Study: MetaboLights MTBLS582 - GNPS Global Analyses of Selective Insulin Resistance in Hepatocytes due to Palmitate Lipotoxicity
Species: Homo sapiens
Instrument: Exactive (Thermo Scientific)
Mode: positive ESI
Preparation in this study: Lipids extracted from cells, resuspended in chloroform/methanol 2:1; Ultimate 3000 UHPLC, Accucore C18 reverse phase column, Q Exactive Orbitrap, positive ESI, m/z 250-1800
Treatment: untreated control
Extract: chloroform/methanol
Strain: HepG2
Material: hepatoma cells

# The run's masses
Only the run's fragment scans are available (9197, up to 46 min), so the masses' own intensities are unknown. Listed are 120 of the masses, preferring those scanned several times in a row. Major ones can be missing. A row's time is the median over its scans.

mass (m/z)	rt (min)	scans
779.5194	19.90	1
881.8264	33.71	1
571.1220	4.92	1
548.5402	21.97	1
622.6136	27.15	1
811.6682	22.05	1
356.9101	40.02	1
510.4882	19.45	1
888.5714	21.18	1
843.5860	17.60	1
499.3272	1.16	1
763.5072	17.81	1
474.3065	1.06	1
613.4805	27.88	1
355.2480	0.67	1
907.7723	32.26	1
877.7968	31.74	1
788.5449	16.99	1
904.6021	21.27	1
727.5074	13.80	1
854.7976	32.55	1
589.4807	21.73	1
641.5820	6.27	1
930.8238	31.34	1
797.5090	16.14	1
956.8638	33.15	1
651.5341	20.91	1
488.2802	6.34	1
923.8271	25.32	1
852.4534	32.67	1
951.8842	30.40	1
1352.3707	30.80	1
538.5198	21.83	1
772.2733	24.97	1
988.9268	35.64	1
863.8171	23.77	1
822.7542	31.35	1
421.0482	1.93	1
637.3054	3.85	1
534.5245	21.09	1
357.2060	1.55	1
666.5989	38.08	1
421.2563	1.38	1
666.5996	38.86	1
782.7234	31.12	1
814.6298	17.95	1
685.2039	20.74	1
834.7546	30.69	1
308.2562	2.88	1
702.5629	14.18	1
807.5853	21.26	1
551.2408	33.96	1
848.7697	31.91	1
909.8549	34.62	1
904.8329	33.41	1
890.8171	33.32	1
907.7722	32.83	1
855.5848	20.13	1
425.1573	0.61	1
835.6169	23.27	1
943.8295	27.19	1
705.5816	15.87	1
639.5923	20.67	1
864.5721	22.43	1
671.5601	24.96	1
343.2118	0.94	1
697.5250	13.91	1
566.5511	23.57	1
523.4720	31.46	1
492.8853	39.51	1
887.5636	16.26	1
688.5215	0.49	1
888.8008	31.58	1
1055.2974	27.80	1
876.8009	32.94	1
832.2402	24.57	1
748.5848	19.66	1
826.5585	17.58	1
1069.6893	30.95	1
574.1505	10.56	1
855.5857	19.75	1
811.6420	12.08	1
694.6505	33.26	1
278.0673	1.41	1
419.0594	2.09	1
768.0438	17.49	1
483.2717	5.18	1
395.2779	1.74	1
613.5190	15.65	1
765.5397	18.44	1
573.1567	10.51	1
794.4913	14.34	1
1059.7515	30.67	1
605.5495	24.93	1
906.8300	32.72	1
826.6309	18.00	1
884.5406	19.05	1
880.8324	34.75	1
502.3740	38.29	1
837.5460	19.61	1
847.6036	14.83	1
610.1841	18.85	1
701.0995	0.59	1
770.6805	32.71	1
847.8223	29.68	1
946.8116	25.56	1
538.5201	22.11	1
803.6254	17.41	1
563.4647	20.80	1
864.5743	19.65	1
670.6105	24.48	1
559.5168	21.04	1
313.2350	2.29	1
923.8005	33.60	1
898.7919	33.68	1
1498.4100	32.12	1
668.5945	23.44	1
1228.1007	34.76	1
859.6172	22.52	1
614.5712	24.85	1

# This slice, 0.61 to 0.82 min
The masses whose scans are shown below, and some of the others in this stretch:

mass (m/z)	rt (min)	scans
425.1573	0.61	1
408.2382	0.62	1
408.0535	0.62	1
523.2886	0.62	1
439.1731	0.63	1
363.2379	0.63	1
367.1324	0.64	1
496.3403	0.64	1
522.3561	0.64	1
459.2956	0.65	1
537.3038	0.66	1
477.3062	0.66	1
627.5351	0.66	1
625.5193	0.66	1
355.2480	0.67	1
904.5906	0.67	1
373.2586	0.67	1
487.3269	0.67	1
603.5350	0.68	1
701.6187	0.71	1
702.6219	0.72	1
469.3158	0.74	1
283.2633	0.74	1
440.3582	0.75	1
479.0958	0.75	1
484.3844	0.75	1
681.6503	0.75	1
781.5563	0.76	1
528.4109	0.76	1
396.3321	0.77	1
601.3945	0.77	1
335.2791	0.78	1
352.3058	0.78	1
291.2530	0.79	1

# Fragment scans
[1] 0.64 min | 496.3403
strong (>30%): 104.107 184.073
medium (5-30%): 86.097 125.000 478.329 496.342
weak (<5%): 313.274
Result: lysophosphatidylcholine; LPC 16:0; C24H50NO7P; [M+H]+.
Peak formulas, by exact mass: m/z 86.097 C5H12N+; m/z 104.107 C5H14NO+; m/z 125.000 C2H6O4P+; m/z 184.073 C5H15NO4P+; m/z 496.342 precursor

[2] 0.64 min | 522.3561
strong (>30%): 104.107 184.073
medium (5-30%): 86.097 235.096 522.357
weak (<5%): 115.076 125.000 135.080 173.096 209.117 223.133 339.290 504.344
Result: Lipid: LPC 18:1 (C26H52NO7P, [M+H]+).
Peak formulas, by exact mass: m/z 86.097 C5H12N+; m/z 104.107 C5H14NO+; m/z 125.000 C2H6O4P+; m/z 184.073 C5H15NO4P+; m/z 522.357 precursor

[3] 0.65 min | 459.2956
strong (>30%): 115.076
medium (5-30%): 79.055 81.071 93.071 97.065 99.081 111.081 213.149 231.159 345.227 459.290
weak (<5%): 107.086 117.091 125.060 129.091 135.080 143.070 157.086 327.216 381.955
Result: The ion is C24H43O8+. Another ion of the same compound would help confirm this. (p = 0.92).
Peak formulas, by exact mass: m/z 79.055 C6H7+; m/z 81.071 C6H9+; m/z 93.071 C7H9+; m/z 97.065 C6H9O+; m/z 99.081 C6H11O+; m/z 111.081 C7H11O+; m/z 115.076 C6H11O2+; m/z 125.060 C7H9O2+; m/z 213.149 C12H21O3+

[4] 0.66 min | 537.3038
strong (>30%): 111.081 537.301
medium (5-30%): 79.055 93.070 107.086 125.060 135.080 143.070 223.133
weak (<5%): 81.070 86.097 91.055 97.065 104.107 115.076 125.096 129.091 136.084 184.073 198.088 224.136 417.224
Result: Small ions: 135.080 C9H11O+, 129.091 C7H13O2+, 125.060 C7H9O2+, 115.076 C6H11O2+, 111.081 C7H11O+, 107.086 C8H11+, 104.107 C5H14NO+, 97.065 C6H9O+, 93.070 C7H9+, 91.055 C7H7+, 86.097 C5H12N+, 81.070 C6H9+, 79.055 C6H7+.

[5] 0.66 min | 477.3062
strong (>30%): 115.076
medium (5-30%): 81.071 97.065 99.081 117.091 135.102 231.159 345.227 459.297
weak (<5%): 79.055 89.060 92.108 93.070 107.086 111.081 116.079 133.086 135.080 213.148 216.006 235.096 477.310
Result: C24H45O9+; most likely C24H44O9 as [M+H]+. No structure assigned. (p = 0.94).
Peak formulas, by exact mass: m/z 79.055 C6H7+; m/z 81.071 C6H9+; m/z 97.065 C6H9O+; m/z 99.081 C6H11O+; m/z 107.086 C8H11+; m/z 115.076 C6H11O2+; m/z 117.091 C6H13O2+; m/z 135.080 C9H11O+; m/z 135.102 C6H15O3+; m/z 231.159 C12H23O4+; m/z 459.297 C24H43O8+ (loss of H2O); m/z 477.310 precursor
Possible structures for C24H44O9 [M+H]+ (probability): 2,2-bis(6-hydroxyhexanoyloxymethyl)butyl 6-hydroxyhexanoate, CCC(COC(=O)CCCCCO)(COC(=O)CCCCCO)COC(=O)CCCCCO, p=0.44; none of these, p=0.56

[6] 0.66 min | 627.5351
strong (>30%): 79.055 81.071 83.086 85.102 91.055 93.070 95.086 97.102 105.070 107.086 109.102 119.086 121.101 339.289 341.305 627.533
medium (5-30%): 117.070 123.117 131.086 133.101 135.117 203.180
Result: C41H71O4+; most likely C41H72O5 as [M+H-H2O]+. No structure assigned. (p = 0.91).
Peak formulas, by exact mass: m/z 79.055 C6H7+; m/z 81.071 C6H9+; m/z 83.086 C6H11+; m/z 85.102 C6H13+; m/z 91.055 C7H7+; m/z 93.070 C7H9+; m/z 95.086 C7H11+; m/z 97.102 C7H13+; m/z 105.070 C8H9+; m/z 107.086 C8H11+; m/z 109.102 C8H13+; m/z 117.070 C9H9+; m/z 119.086 C9H11+; m/z 121.101 C9H13+; m/z 123.117 C9H15+; m/z 131.086 C10H11+; m/z 133.101 C10H13+; m/z 135.117 C10H15+; m/z 203.180 C15H23+; m/z 627.533 precursor

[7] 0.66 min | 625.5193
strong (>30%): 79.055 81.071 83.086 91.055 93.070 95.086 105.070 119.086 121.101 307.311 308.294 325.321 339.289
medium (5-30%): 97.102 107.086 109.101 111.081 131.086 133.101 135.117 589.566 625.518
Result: Tentative composition C41H69O4+. (p = 0.89). Class: Glycerolipids.
Peak formulas, by exact mass: m/z 79.055 C6H7+; m/z 81.071 C6H9+; m/z 83.086 C6H11+; m/z 91.055 C7H7+; m/z 93.070 C7H9+; m/z 95.086 C7H11+; m/z 97.102 C7H13+; m/z 105.070 C8H9+; m/z 107.086 C8H11+; m/z 109.101 C8H13+; m/z 111.081 C7H11O+; m/z 119.086 C9H11+; m/z 121.101 C9H13+; m/z 131.086 C10H11+; m/z 133.101 C10H13+; m/z 135.117 C10H15+; m/z 625.518 precursor

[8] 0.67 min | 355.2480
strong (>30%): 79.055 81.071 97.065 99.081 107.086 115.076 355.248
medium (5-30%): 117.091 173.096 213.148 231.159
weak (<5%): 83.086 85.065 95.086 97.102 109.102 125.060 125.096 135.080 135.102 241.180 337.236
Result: Tentative composition C20H35O5+. (p = 0.89).
Peak formulas, by exact mass: m/z 79.055 C6H7+; m/z 81.071 C6H9+; m/z 83.086 C6H11+; m/z 97.065 C6H9O+; m/z 99.081 C6H11O+; m/z 107.086 C8H11+; m/z 115.076 C6H11O2+; m/z 117.091 C6H13O2+; m/z 125.060 C7H9O2+; m/z 125.096 C8H13O+; m/z 135.080 C9H11O+; m/z 173.096 C12H13O+; m/z 213.148 C12H21O3+; m/z 355.248 precursor

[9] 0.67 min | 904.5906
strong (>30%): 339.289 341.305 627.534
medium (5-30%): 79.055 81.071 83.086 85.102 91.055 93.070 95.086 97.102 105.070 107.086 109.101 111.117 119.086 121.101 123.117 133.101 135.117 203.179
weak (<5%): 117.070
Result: Lipid: PI 38:4 (C47H83O13P, [M+NH4]+). Sum composition; the individual chains are not resolved.
Peak formulas, by exact mass: m/z 79.055 C6H7+; m/z 81.071 C6H9+; m/z 83.086 C6H11+; m/z 85.102 C6H13+; m/z 91.055 C7H7+; m/z 93.070 C7H9+; m/z 95.086 C7H11+; m/z 97.102 C7H13+; m/z 105.070 C8H9+; m/z 107.086 C8H11+; m/z 109.101 C8H13+; m/z 111.117 C8H15+; m/z 117.070 C9H9+; m/z 119.086 C9H11+; m/z 121.101 C9H13+; m/z 123.117 C9H15+; m/z 133.101 C10H13+; m/z 135.117 C10H15+; m/z 203.179 C15H23+

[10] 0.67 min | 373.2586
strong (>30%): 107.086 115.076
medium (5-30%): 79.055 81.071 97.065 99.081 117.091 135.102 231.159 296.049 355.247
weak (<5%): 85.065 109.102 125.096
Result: C20H37O6+; most likely C20H36O6 as [M+H]+. No structure assigned. (p = 0.92).
Peak formulas, by exact mass: m/z 79.055 C6H7+; m/z 81.071 C6H9+; m/z 97.065 C6H9O+; m/z 99.081 C6H11O+; m/z 107.086 C8H11+; m/z 115.076 C6H11O2+; m/z 117.091 C6H13O2+; m/z 135.102 C6H15O3+

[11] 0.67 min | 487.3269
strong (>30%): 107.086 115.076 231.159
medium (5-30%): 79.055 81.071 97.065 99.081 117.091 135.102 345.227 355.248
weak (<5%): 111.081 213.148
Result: Small ions: 117.091 C6H13O2+, 115.076 C6H11O2+, 107.086 C8H11+, 99.081 C6H11O+, 97.065 C6H9O+, 81.071 C6H9+, 79.055 C6H7+.

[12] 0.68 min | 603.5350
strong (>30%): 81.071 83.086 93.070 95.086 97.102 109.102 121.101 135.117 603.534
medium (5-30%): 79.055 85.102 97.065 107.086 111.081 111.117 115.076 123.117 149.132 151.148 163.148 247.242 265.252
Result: C39H71O4+; most likely C39H72O5 as [M+H-H2O]+. No structure assigned. (p = 0.91). Class: Glycerolipids.
Peak formulas, by exact mass: m/z 79.055 C6H7+; m/z 81.071 C6H9+; m/z 83.086 C6H11+; m/z 85.102 C6H13+; m/z 93.070 C7H9+; m/z 95.086 C7H11+; m/z 97.065 C6H9O+; m/z 97.102 C7H13+; m/z 107.086 C8H11+; m/z 109.102 C8H13+; m/z 111.081 C7H11O+; m/z 111.117 C8H15+; m/z 115.076 C6H11O2+; m/z 121.101 C9H13+; m/z 123.117 C9H15+; m/z 135.117 C10H15+; m/z 149.132 C11H17+; m/z 151.148 C11H19+; m/z 603.534 precursor

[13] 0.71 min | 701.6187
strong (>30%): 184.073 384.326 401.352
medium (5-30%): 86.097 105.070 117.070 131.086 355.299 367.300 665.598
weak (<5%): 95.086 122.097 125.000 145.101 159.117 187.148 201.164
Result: Small ions: 131.086 C10H11+, 117.070 C9H9+, 105.070 C8H9+, 86.097 C5H12N+.

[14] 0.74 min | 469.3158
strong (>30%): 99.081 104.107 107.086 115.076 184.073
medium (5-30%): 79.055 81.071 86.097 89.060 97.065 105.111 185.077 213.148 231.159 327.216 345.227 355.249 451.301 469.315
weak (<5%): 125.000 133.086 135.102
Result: Small ions: 115.076 C6H11O2+, 107.086 C8H11+, 104.107 C5H14NO+, 99.081 C6H11O+, 97.065 C6H9O+, 89.060 C4H9O2+, 86.097 C5H12N+, 81.071 C6H9+, 79.055 C6H7+. Often a marker: 104.107 (choline); isomers are possible.

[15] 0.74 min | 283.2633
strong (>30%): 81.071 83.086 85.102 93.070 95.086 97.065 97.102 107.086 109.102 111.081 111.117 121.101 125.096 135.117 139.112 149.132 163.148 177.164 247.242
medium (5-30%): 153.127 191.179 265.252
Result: The ion is C18H35O2+. (p = 1.00).
Peak formulas, by exact mass: m/z 81.071 C6H9+; m/z 83.086 C6H11+; m/z 85.102 C6H13+; m/z 93.070 C7H9+; m/z 95.086 C7H11+; m/z 97.065 C6H9O+; m/z 97.102 C7H13+; m/z 107.086 C8H11+; m/z 109.102 C8H13+; m/z 111.081 C7H11O+; m/z 111.117 C8H15+; m/z 121.101 C9H13+; m/z 125.096 C8H13O+; m/z 135.117 C10H15+; m/z 139.112 C9H15O+; m/z 149.132 C11H17+; m/z 153.127 C10H17O+; m/z 247.242 C18H31+ (loss of 2 H2O)

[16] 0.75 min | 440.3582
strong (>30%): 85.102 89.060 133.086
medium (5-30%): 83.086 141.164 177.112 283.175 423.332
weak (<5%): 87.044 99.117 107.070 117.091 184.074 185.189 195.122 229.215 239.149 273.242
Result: C22H50NO7+; most likely C22H46O7 as [M+NH4]+. No structure assigned. (p = 0.99). Class: Organooxygen compounds.
Peak formulas, by exact mass: m/z 83.086 C6H11+; m/z 85.102 C6H13+; m/z 89.060 C4H9O2+; m/z 133.086 C6H13O3+; m/z 141.164 C10H21+; m/z 177.112 C8H17O4+; m/z 423.332 C22H47O7+ (loss of NH3)
Possible structures for C22H46O7 [M+NH4]+ (probability): CCCCCCCCCCOCCOCCOCCOCCOCCOCCO, p=0.45; CC(C)CCCCCCCOCCOCCOCCOCCOCCOCCO, p=0.06; none of these, p=0.49

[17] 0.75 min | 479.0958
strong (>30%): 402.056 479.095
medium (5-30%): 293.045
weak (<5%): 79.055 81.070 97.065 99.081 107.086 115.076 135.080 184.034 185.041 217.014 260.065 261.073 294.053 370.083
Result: C30H23S3+; most likely C30H23S3 as [M]+. No structure assigned.

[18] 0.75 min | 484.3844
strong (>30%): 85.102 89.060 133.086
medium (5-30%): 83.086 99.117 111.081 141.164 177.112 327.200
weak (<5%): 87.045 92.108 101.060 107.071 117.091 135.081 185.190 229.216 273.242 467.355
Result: [M+NH4]+ of C24H50O8; a weak lead is CCCCCCCCCCOCCOCCOCCOCCOCCOCCOCCO or something close to it. (p = 0.53).
Peak formulas, by exact mass: m/z 83.086 C6H11+; m/z 85.102 C6H13+; m/z 89.060 C4H9O2+; m/z 99.117 C7H15+; m/z 111.081 C7H11O+; m/z 133.086 C6H13O3+; m/z 141.164 C10H21+; m/z 177.112 C8H17O4+

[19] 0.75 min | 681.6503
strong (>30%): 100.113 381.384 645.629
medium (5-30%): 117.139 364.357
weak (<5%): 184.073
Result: The ion is C42H85N2O4+.

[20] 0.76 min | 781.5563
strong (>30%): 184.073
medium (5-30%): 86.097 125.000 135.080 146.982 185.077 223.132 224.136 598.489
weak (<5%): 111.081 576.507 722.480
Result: Small ions: 135.080 C9H11O+, 86.097 C5H12N+.

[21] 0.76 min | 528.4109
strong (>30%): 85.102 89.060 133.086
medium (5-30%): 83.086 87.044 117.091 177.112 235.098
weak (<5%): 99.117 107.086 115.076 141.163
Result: [M+NH4]+ of C26H54O9; a weak lead is CCCCCCCCCCOCCOCCOCCOCCOCCOCCOCCOCCO or something close to it. (p = 0.52).
Peak formulas, by exact mass: m/z 83.086 C6H11+; m/z 85.102 C6H13+; m/z 87.044 C4H7O2+; m/z 89.060 C4H9O2+; m/z 99.117 C7H15+; m/z 117.091 C6H13O2+; m/z 133.086 C6H13O3+; m/z 141.163 C10H21+; m/z 177.112 C8H17O4+
Possible structures for C26H54O9 [M+NH4]+ (probability): CCCCCCCCCCOCCOCCOCCOCCOCCOCCOCCOCCO, p=0.47; CC(C)CCCCCCCOCCOCCOCCOCCOCCOCCOCCOCCO, p=0.08; CCCCCC(CCC)COCCOCCOCCOCCOCCOCCOCCOCCO, p=0.04; none of these, p=0.41

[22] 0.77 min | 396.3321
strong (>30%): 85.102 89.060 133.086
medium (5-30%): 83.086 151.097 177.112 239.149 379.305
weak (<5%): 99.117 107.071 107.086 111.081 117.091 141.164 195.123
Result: C20H46NO6+; most likely C20H42O6 as [M+NH4]+. No structure assigned. (p = 0.97).
Peak formulas, by exact mass: m/z 83.086 C6H11+; m/z 85.102 C6H13+; m/z 89.060 C4H9O2+; m/z 133.086 C6H13O3+; m/z 141.164 C10H21+; m/z 151.097 C6H15O4+; m/z 177.112 C8H17O4+; m/z 195.123 C8H19O5+; m/z 239.149 C10H23O6+
Possible structures for C20H42O6 [M+NH4]+ (probability): 2-[2-[2-[2-(2-decoxyethoxy)ethoxy]ethoxy]ethoxy]ethanol, CCCCCCCCCCOCCOCCOCCOCCOCCO, p=0.52; CCCCC(C)CCCCOCCOCCOCCOCCOCCO, p=0.06; CCCCCCC(C)CCOCCOCCOCCOCCOCCO, p=0.05; CC(C)CCCCCCCOCCOCCOCCOCCOCCO, p=0.04; CCCCCC(C)CCCOCCOCCOCCOCCOCCO, p=0.04; none of these, p=0.29

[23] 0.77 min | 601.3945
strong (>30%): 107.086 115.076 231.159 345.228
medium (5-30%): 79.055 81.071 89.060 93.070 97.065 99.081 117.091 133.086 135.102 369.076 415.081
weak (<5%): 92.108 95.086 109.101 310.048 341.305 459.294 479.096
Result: Tentative composition C32H57O10+. (p = 0.57).
Peak formulas, by exact mass: m/z 79.055 C6H7+; m/z 81.071 C6H9+; m/z 89.060 C4H9O2+; m/z 93.070 C7H9+; m/z 95.086 C7H11+; m/z 97.065 C6H9O+; m/z 99.081 C6H11O+; m/z 107.086 C8H11+; m/z 115.076 C6H11O2+; m/z 117.091 C6H13O2+; m/z 133.086 C6H13O3+; m/z 135.102 C6H15O3+; m/z 345.228 C18H33O6+

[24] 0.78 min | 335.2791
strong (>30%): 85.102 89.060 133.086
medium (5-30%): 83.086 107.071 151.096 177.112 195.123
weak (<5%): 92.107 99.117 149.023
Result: The ion is C18H39O5+. (p = 1.00). Class: Organooxygen compounds.
Peak formulas, by exact mass: m/z 83.086 C6H11+; m/z 85.102 C6H13+; m/z 107.071 C4H11O3+; m/z 151.096 C6H15O4+; m/z 195.123 C8H19O5+

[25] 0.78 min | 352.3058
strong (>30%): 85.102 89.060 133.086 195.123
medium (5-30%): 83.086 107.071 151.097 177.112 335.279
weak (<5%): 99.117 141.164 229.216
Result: C18H42NO5+; most likely C18H38O5 as [M+NH4]+. No structure assigned. (p = 0.99). Class: Organooxygen compounds.
Peak formulas, by exact mass: m/z 83.086 C6H11+; m/z 85.102 C6H13+; m/z 99.117 C7H15+; m/z 107.071 C4H11O3+; m/z 151.097 C6H15O4+; m/z 195.123 C8H19O5+
Possible structures for C18H38O5 [M+NH4]+ (probability): 2-[2-[2-(2-decoxyethoxy)ethoxy]ethoxy]ethanol, CCCCCCCCCCOCCOCCOCCOCCO, p=0.20; 2-[2-[2-[2-(8-methylnonoxy)ethoxy]ethoxy]ethoxy]ethanol, CC(C)CCCCCCCOCCOCCOCCOCCO, p=0.05; none of these, p=0.75

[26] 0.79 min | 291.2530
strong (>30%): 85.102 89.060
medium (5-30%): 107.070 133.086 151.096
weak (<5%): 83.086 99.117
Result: C16H35O4+; most likely C16H34O4 as [M+H]+. No structure assigned. (p = 1.00).
Peak formulas, by exact mass: m/z 83.086 C6H11+; m/z 85.102 C6H13+; m/z 107.070 C4H11O3+; m/z 151.096 C6H15O4+

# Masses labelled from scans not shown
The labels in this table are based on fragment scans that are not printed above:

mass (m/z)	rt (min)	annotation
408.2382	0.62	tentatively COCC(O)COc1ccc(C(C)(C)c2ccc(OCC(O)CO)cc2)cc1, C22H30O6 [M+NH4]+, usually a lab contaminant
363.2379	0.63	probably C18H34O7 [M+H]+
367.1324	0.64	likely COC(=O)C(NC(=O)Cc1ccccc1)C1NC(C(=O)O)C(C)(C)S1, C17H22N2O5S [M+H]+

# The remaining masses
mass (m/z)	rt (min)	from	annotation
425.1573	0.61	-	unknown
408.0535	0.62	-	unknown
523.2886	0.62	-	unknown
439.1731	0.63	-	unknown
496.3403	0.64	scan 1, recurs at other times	LPC 16:0, C24H50NO7P [M+H]+ (perhaps background, or a peak's tail)
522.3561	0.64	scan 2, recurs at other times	LPC 18:1, C26H52NO7P [M+H]+ (perhaps background, or a peak's tail)
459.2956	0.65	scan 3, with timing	probably [M+H-H2O]+ of the molecule that gives 477.3062 (C24H44O9)
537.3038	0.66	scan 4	unknown
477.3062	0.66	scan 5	probably C24H44O9 [M+H]+
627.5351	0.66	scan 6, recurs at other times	probably C41H72O5 [M+H-H2O]+ (perhaps background, or a peak's tail)
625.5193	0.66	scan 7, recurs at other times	tentatively C41H69O4+ (perhaps background, or a peak's tail)
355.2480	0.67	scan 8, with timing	probably [M+H-H2O]+ of the molecule that gives 373.2586 (C20H36O6)
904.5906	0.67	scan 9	PI 38:4, C47H83O13P [M+NH4]+
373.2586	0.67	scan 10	probably C20H36O6 [M+H]+
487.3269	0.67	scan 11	unknown
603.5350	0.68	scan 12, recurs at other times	probably C39H72O5 [M+H-H2O]+ (perhaps background, or a peak's tail)
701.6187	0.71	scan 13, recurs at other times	unknown (perhaps background, or a peak's tail)
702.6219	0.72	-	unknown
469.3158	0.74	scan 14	unknown
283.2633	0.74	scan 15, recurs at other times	C18H35O2+ (perhaps background, or a peak's tail)
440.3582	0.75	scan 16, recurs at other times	probably C22H46O7 [M+NH4]+ (perhaps background, or a peak's tail)
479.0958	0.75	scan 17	probably C30H23S3 [M]+
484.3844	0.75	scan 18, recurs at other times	tentatively CCCCCCCCCCOCCOCCOCCOCCOCCOCCOCCO or an isomer, C24H50O8 [M+NH4]+, usually a lab contaminant (perhaps background, or a peak's tail)
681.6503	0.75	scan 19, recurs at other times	probably C42H85N2O4+ (perhaps background, or a peak's tail)
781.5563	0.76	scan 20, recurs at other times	unknown (perhaps background, or a peak's tail)
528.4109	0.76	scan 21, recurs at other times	tentatively CCCCCCCCCCOCCOCCOCCOCCOCCOCCOCCOCCO or an isomer, C26H54O9 [M+NH4]+, usually a lab contaminant (perhaps background, or a peak's tail)
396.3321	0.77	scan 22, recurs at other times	probably C20H42O6 [M+NH4]+ (perhaps background, or a peak's tail)
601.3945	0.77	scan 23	tentatively C32H57O10+
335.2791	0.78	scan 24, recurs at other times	C18H39O5+ (perhaps background, or a peak's tail)
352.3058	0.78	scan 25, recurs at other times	probably C18H38O5 [M+NH4]+ (perhaps background, or a peak's tail)
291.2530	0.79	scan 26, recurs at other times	probably C16H34O4 [M+H]+ (perhaps background, or a peak's tail)

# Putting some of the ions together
- At 0.66 min, 2 masses probably come from one molecule, C24H44O9: 477.3062 [M+H]+ and 459.2956 [M+H-H2O]+.
- At 0.67 min, 2 masses probably come from one molecule, C20H36O6: 373.2586 [M+H]+ and 355.2480 [M+H-H2O]+.